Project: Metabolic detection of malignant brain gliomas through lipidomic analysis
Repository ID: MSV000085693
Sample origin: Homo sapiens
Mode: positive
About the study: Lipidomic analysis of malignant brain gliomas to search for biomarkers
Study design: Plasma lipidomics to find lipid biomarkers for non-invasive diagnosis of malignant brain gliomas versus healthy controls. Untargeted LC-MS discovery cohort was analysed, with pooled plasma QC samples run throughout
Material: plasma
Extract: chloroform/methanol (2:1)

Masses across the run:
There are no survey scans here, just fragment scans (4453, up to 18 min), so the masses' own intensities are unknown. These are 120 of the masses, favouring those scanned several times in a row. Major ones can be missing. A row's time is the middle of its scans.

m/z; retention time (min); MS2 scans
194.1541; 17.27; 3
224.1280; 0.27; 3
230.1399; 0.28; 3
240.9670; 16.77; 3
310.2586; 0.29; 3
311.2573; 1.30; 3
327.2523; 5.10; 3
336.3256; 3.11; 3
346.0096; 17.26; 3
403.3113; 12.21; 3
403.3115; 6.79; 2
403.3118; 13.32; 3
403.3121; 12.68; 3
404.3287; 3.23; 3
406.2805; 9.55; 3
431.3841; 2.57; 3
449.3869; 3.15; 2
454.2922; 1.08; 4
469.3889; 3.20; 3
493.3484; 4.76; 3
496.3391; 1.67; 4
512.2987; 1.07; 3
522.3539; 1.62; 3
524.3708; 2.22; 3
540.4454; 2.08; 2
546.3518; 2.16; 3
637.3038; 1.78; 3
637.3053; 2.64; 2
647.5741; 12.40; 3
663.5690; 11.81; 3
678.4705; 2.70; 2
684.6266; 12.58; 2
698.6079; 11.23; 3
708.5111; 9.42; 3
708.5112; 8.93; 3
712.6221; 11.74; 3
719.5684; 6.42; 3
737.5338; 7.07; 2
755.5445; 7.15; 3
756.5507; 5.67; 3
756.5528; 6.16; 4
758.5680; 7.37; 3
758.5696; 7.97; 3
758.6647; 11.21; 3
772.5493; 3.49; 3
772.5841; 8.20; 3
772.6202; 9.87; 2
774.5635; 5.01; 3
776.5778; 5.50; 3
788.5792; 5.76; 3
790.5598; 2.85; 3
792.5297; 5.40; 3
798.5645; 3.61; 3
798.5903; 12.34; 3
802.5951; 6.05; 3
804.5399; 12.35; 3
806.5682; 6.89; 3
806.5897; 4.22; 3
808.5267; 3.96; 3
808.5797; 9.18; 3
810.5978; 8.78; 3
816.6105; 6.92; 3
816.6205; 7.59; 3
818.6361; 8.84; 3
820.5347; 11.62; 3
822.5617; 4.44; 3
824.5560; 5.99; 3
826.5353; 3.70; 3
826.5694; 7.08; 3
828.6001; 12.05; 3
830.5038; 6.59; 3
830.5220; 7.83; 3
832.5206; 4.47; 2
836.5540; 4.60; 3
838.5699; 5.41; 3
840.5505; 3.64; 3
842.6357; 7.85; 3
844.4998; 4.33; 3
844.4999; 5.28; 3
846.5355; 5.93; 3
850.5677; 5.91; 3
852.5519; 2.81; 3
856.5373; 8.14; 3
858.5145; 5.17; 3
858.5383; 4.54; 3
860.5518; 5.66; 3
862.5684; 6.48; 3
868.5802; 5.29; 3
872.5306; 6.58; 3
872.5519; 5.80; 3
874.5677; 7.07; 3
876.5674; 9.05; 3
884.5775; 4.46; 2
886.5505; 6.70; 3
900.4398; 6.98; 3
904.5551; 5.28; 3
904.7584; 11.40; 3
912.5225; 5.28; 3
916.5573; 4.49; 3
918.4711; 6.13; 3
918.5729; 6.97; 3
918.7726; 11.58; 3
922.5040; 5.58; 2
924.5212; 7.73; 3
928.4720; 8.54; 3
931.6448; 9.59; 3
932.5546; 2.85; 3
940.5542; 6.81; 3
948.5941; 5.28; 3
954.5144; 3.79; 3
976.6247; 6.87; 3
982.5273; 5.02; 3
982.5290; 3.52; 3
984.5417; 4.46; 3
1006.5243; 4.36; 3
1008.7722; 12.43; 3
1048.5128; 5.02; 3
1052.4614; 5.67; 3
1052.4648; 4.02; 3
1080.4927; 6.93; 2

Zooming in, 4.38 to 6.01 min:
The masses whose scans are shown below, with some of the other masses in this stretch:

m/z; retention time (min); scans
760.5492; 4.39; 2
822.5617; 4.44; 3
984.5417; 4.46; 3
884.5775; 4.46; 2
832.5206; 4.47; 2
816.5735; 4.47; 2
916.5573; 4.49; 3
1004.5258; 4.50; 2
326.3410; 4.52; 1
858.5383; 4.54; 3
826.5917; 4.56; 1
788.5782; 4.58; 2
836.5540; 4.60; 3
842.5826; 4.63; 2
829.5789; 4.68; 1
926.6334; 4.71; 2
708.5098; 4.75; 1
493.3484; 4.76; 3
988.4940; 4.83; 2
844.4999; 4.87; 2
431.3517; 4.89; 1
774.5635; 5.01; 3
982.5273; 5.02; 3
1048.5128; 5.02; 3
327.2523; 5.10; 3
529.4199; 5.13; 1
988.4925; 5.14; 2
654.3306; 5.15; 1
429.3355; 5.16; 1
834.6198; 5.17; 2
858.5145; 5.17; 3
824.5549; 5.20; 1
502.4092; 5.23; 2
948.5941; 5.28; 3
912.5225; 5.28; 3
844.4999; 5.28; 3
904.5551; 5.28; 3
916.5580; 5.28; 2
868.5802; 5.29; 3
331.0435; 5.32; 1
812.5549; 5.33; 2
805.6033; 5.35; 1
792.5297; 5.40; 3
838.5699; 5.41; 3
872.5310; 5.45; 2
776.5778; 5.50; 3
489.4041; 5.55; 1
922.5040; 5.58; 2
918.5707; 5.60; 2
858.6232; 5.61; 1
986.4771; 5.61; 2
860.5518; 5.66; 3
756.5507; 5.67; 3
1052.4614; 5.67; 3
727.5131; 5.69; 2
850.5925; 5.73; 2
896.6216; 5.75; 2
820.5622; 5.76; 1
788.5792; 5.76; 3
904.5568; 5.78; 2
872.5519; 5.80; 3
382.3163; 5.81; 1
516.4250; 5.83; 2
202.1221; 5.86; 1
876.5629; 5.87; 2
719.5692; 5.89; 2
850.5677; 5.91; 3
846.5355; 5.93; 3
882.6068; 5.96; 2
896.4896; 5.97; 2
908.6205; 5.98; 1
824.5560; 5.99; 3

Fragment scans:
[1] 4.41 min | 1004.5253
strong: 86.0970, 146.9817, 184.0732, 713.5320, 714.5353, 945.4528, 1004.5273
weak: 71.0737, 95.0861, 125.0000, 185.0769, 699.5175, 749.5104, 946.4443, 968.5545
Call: Precursor loses C3H9N to 945.4528. Fragments with one fitting formula: 86.0970 C5H12N+.

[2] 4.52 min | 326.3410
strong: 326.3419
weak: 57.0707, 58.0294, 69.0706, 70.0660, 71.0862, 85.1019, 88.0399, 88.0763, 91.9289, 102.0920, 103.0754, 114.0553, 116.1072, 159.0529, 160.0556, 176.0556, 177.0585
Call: Ion C21H44NO+, likely [M+H]+ of C21H43NO; structure open. Likely class: Fatty Acyls.
Peak assignments: 57.0707: C4H9+; 58.0294: C2H4NO+; 69.0706: C5H9+; 70.0660: C4H8N+; 71.0862: C5H11+; 85.1019: C6H13+; 88.0763: C4H10NO+; 102.0920: C5H12NO+; 116.1072: C6H14NO+; 326.3419: C21H44NO+ (precursor)
Possible structures for C21H43NO [M+H]+ (probability): N-methylicosanamide, CCCCCCCCCCCCCCCCCCCC(=O)NC 0.25; none of these 0.75

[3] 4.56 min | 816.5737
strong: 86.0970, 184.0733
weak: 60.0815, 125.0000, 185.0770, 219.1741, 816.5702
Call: Ion formula probably C44H83NO10P+. Likely class: Glycerophospholipids.
Peak assignments: 60.0815: C3H10N+; 86.0970: C5H12N+; 125.0000: C2H6O4P+; 219.1741: C15H23O+; 816.5702: C44H83NO10P+ (precursor)

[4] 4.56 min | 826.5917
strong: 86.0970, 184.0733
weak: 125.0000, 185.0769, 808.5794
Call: Ion C46H85NO9P+, likely [M+H]+ of C46H84NO9P; structure open. Likely class: Glycerophospholipids.
Peak assignments: 86.0970: C5H12N+; 125.0000: C2H6O4P+

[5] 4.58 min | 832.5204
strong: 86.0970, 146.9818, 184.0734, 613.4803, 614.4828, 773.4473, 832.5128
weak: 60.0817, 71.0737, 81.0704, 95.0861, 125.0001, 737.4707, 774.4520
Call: Precursor loses C3H9N to 773.4473. Fragments with one fitting formula: 95.0861 C7H11+, 86.0970 C5H12N+.

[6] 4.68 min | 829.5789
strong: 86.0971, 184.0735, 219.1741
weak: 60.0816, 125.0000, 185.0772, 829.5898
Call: Ion formula probably C45H83NO10P+. What was isolated is the M+1 isotope of that ion.

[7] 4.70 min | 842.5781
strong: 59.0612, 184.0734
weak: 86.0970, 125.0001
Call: Fragments with one fitting formula: 86.0970 C5H12N+, 59.0612 C2H7N2+.

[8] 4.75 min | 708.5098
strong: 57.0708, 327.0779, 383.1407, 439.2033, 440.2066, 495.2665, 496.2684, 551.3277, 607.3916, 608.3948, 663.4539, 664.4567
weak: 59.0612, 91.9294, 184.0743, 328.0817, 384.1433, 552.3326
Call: Precursor loses C2H7N to 663.4539. Fragments with one fitting formula: 59.0612 C2H7N2+, 57.0708 C4H9+.

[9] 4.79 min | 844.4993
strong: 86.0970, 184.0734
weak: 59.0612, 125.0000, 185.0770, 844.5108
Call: Fragments with one fitting formula: 86.0970 C5H12N+, 59.0612 C2H7N2+.

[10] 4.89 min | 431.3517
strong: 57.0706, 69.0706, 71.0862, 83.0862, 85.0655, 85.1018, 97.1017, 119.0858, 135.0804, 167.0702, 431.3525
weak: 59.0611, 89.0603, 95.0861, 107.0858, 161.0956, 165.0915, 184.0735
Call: Ion formula probably C28H47O3+.
Peak assignments: 57.0706: C4H9+; 69.0706: C5H9+; 71.0862: C5H11+; 83.0862: C6H11+; 85.0655: C5H9O+; 85.1018: C6H13+; 95.0861: C7H11+; 97.1017: C7H13+; 107.0858: C8H11+; 119.0858: C9H11+; 135.0804: C9H11O+; 161.0956: C11H13O+; 165.0915: C10H13O2+; 167.0702: C9H11O3+; 431.3525: C28H47O3+ (precursor)
Possible structures for C28H46O3 [M+H]+ (probability): CC(=CCC1=C(O)C(C)=C(C)C(=O)C1=O)CCCC(C)CCCC(C)CCCC(C)C 0.07; CC1=C(C)C2=C(CCC(C)(CCCC(C)CCCC(C)CCCC(C)C)O2)C(=O)C1=O 0.07; none of these 0.86

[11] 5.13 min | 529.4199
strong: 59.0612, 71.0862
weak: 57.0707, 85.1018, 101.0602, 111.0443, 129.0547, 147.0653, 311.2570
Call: Ion formula probably C29H57N2O6+. Another ion of the same compound would help confirm this.
Peak assignments: 57.0707: C4H9+; 59.0612: C2H7N2+; 71.0862: C5H11+; 85.1018: C6H13+; 101.0602: C5H9O2+; 111.0443: C6H7O2+; 129.0547: C6H9O3+; 147.0653: C6H11O4+; 311.2570: C19H35O3+

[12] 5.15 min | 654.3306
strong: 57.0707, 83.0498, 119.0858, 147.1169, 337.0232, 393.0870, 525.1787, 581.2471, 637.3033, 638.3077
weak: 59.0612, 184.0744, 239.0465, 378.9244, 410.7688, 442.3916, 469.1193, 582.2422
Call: Ion formula probably C33H54NO8P2+.
Peak assignments: 57.0707: C4H9+; 83.0498: C5H7O+; 119.0858: C9H11+; 147.1169: C11H15+; 393.0870: C15H23O8P2+; 469.1193: C21H27O8P2+; 525.1787: C25H35O8P2+; 581.2471: C29H43O8P2+ loss of C4H11N; 582.2422: C28H42NO8P2+ loss of C5H12; 637.3033: C33H51O8P2+ loss of NH3
Possible structures for C33H50O8P2 [M+NH4]+ (probability): CC(C)(C)c1ccc(OP2(=O)OCC3(CO2)COP(=O)(Oc2ccc(C(C)(C)C)cc2C(C)(C)C)OC3)c(C(C)(C)C)c1 0.51; none of these 0.49

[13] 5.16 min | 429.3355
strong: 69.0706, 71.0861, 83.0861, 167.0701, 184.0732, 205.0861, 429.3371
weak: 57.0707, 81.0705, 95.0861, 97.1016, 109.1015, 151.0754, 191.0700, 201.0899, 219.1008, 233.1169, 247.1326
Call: Fragments with one fitting formula: 109.1015 C8H13+, 97.1016 C7H13+, 95.0861 C7H11+, 83.0861 C6H11+, 81.0705 C6H9+, 71.0861 C5H11+, 69.0706 C5H9+, 57.0707 C4H9+.

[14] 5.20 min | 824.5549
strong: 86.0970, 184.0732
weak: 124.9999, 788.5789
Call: A weak lead: PC 36:2, C44H84NO8P, [M+K]+. Another ion of the same compound would help confirm this.
Peak assignments: 86.0970: C5H12N+

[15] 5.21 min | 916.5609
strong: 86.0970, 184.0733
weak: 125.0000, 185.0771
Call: Ion formula probably C49H84NNaO11P+. Another ion of the same compound would help confirm this.
Peak assignments: 86.0970: C5H12N+

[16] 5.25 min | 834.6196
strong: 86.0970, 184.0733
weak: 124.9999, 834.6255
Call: Ion formula probably C45H89NO10P+. Likely class: Glycerophospholipids. A better scan would help confirm this.
Peak assignments: 86.0970: C5H12N+; 124.9999: C2H6O4P+; 834.6255: C45H89NO10P+ (precursor)

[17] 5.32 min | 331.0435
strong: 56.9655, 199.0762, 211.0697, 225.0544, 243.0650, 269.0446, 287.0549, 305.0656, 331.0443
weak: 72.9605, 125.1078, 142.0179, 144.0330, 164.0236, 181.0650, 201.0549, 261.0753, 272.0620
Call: Precursor loses CO2 to 287.0549. Fragments with one fitting formula: 125.1078 C7H13N2+.

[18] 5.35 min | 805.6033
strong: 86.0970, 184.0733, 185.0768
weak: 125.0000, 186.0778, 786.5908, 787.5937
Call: Ion formula probably C43H86N2O9P+. Another ion of the same compound would help confirm this.
Peak assignments: 86.0970: C5H12N+; 125.0000: C2H6O4P+; 786.5908: C43H83N2O8P+•

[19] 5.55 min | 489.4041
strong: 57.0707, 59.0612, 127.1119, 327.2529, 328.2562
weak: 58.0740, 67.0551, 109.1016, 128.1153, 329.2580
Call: Fragments with one fitting formula: 109.1016 C8H13+, 67.0551 C5H7+, 59.0612 C2H7N2+, 57.0707 C4H9+.

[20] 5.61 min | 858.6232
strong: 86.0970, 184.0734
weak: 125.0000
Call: Ion formula probably C47H89NO10P+.
Peak assignments: 86.0970: C5H12N+; 125.0000: C2H6O4P+

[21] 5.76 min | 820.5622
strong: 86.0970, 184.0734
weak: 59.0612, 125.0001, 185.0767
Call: Ion formula probably C43H83NO11P+. Likely class: Glycerophospholipids.
Peak assignments: 86.0970: C5H12N+; 125.0001: C2H6O4P+

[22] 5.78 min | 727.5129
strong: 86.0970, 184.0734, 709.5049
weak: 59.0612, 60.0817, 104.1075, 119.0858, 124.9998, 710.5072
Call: Precursor loses H2O to 709.5049. Fragments with one fitting formula: 119.0858 C9H11+, 86.0970 C5H12N+, 59.0612 C2H7N2+.

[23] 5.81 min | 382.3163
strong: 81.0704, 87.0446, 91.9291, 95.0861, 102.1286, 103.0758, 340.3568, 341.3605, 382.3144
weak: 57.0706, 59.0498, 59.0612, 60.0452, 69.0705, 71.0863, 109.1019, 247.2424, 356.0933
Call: Fragments with one fitting formula: 109.1019 C8H13+, 102.1286 C6H16N+, 95.0861 C7H11+, 87.0446 C4H7O2+, 81.0704 C6H9+, 71.0863 C5H11+, 69.0705 C5H9+, 60.0452 C2H6NO+, 59.0612 C2H7N2+, 59.0498 C3H7O+, 57.0706 C4H9+.

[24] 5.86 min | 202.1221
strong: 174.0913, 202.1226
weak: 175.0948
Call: [M+H]+ of C13H15NO; best candidate, uncertain: 6-ethoxy-2,4-dimethylquinoline, CCOc1ccc2nc(C)cc(C)c2c1. Likely class: Quinolines and derivatives.
Peak assignments: 174.0913: C11H12NO+ loss of C2H4; 202.1226: C13H16NO+ (precursor)
Possible structures for C13H15NO [M+H]+ (probability): 6-ethoxy-2,4-dimethylquinoline, CCOc1ccc2nc(C)cc(C)c2c1 0.67; none of these 0.33

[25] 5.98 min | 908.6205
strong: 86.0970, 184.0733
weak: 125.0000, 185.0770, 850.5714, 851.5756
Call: A weak lead: PC 46:11, C54H86NO8P, [M+H]+.
Peak assignments: 86.0970: C5H12N+; 125.0000: C2H6O4P+; 850.5714: C51H81NO7P+ loss of C3H6O

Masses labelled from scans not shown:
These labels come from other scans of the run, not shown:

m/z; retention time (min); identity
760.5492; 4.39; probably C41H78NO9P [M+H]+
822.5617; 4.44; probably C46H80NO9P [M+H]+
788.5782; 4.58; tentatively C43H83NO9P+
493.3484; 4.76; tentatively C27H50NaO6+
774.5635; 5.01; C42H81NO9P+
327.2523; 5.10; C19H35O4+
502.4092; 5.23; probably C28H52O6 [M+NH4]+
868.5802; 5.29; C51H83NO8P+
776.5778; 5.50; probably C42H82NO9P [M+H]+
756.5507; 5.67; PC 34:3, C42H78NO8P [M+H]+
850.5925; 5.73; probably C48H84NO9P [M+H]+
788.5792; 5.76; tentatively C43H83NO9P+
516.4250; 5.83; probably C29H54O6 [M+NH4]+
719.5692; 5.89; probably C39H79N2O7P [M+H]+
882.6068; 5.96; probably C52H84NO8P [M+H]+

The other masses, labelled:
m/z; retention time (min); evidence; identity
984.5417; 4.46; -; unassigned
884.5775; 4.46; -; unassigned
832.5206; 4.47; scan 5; unassigned
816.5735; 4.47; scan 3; tentatively C44H83NO10P+
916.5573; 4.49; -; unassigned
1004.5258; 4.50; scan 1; unassigned
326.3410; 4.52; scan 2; probably C21H43NO [M+H]+
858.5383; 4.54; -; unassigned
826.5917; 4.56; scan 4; probably C46H84NO9P [M+H]+
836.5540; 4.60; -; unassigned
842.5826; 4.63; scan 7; unassigned
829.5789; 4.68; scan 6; perhaps an isotope peak of C45H83NO10P+
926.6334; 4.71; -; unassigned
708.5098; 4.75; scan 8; unassigned
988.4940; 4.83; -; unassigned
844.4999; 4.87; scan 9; unassigned
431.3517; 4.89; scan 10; tentatively C28H47O3+
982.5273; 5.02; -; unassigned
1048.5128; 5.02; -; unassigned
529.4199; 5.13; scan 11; tentatively C29H57N2O6+
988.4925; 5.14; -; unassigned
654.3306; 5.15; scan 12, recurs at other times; tentatively C33H54NO8P2+ (perhaps background, or a peak's tail)
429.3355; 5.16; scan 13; unassigned
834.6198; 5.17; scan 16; tentatively C45H89NO10P+
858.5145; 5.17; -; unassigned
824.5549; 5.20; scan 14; tentatively PC 36:2, C44H84NO8P [M+K]+
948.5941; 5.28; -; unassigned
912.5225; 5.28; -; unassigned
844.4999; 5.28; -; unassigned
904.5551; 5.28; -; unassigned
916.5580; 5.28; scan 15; tentatively C49H84NNaO11P+
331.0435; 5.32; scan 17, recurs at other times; unassigned (perhaps background, or a peak's tail)
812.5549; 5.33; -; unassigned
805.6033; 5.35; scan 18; tentatively C43H86N2O9P+
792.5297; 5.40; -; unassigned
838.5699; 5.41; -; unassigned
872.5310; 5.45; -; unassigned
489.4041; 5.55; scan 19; unassigned
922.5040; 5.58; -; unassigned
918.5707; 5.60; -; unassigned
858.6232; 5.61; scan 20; tentatively C47H89NO10P+
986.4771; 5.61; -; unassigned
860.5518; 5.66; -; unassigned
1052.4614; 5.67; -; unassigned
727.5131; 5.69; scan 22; unassigned
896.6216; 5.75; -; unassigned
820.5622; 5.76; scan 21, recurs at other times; tentatively C43H83NO11P+ (perhaps background, or a peak's tail)
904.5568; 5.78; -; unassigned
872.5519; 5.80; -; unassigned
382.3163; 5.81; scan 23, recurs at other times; unassigned (perhaps background, or a peak's tail)
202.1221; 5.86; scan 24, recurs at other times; tentatively 6-ethoxy-2,4-dimethylquinoline, C13H15NO [M+H]+ (perhaps background, or a peak's tail)
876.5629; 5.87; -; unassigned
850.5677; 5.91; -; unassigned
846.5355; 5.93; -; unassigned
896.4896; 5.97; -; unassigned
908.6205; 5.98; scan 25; tentatively PC 46:11, C54H86NO8P [M+H]+
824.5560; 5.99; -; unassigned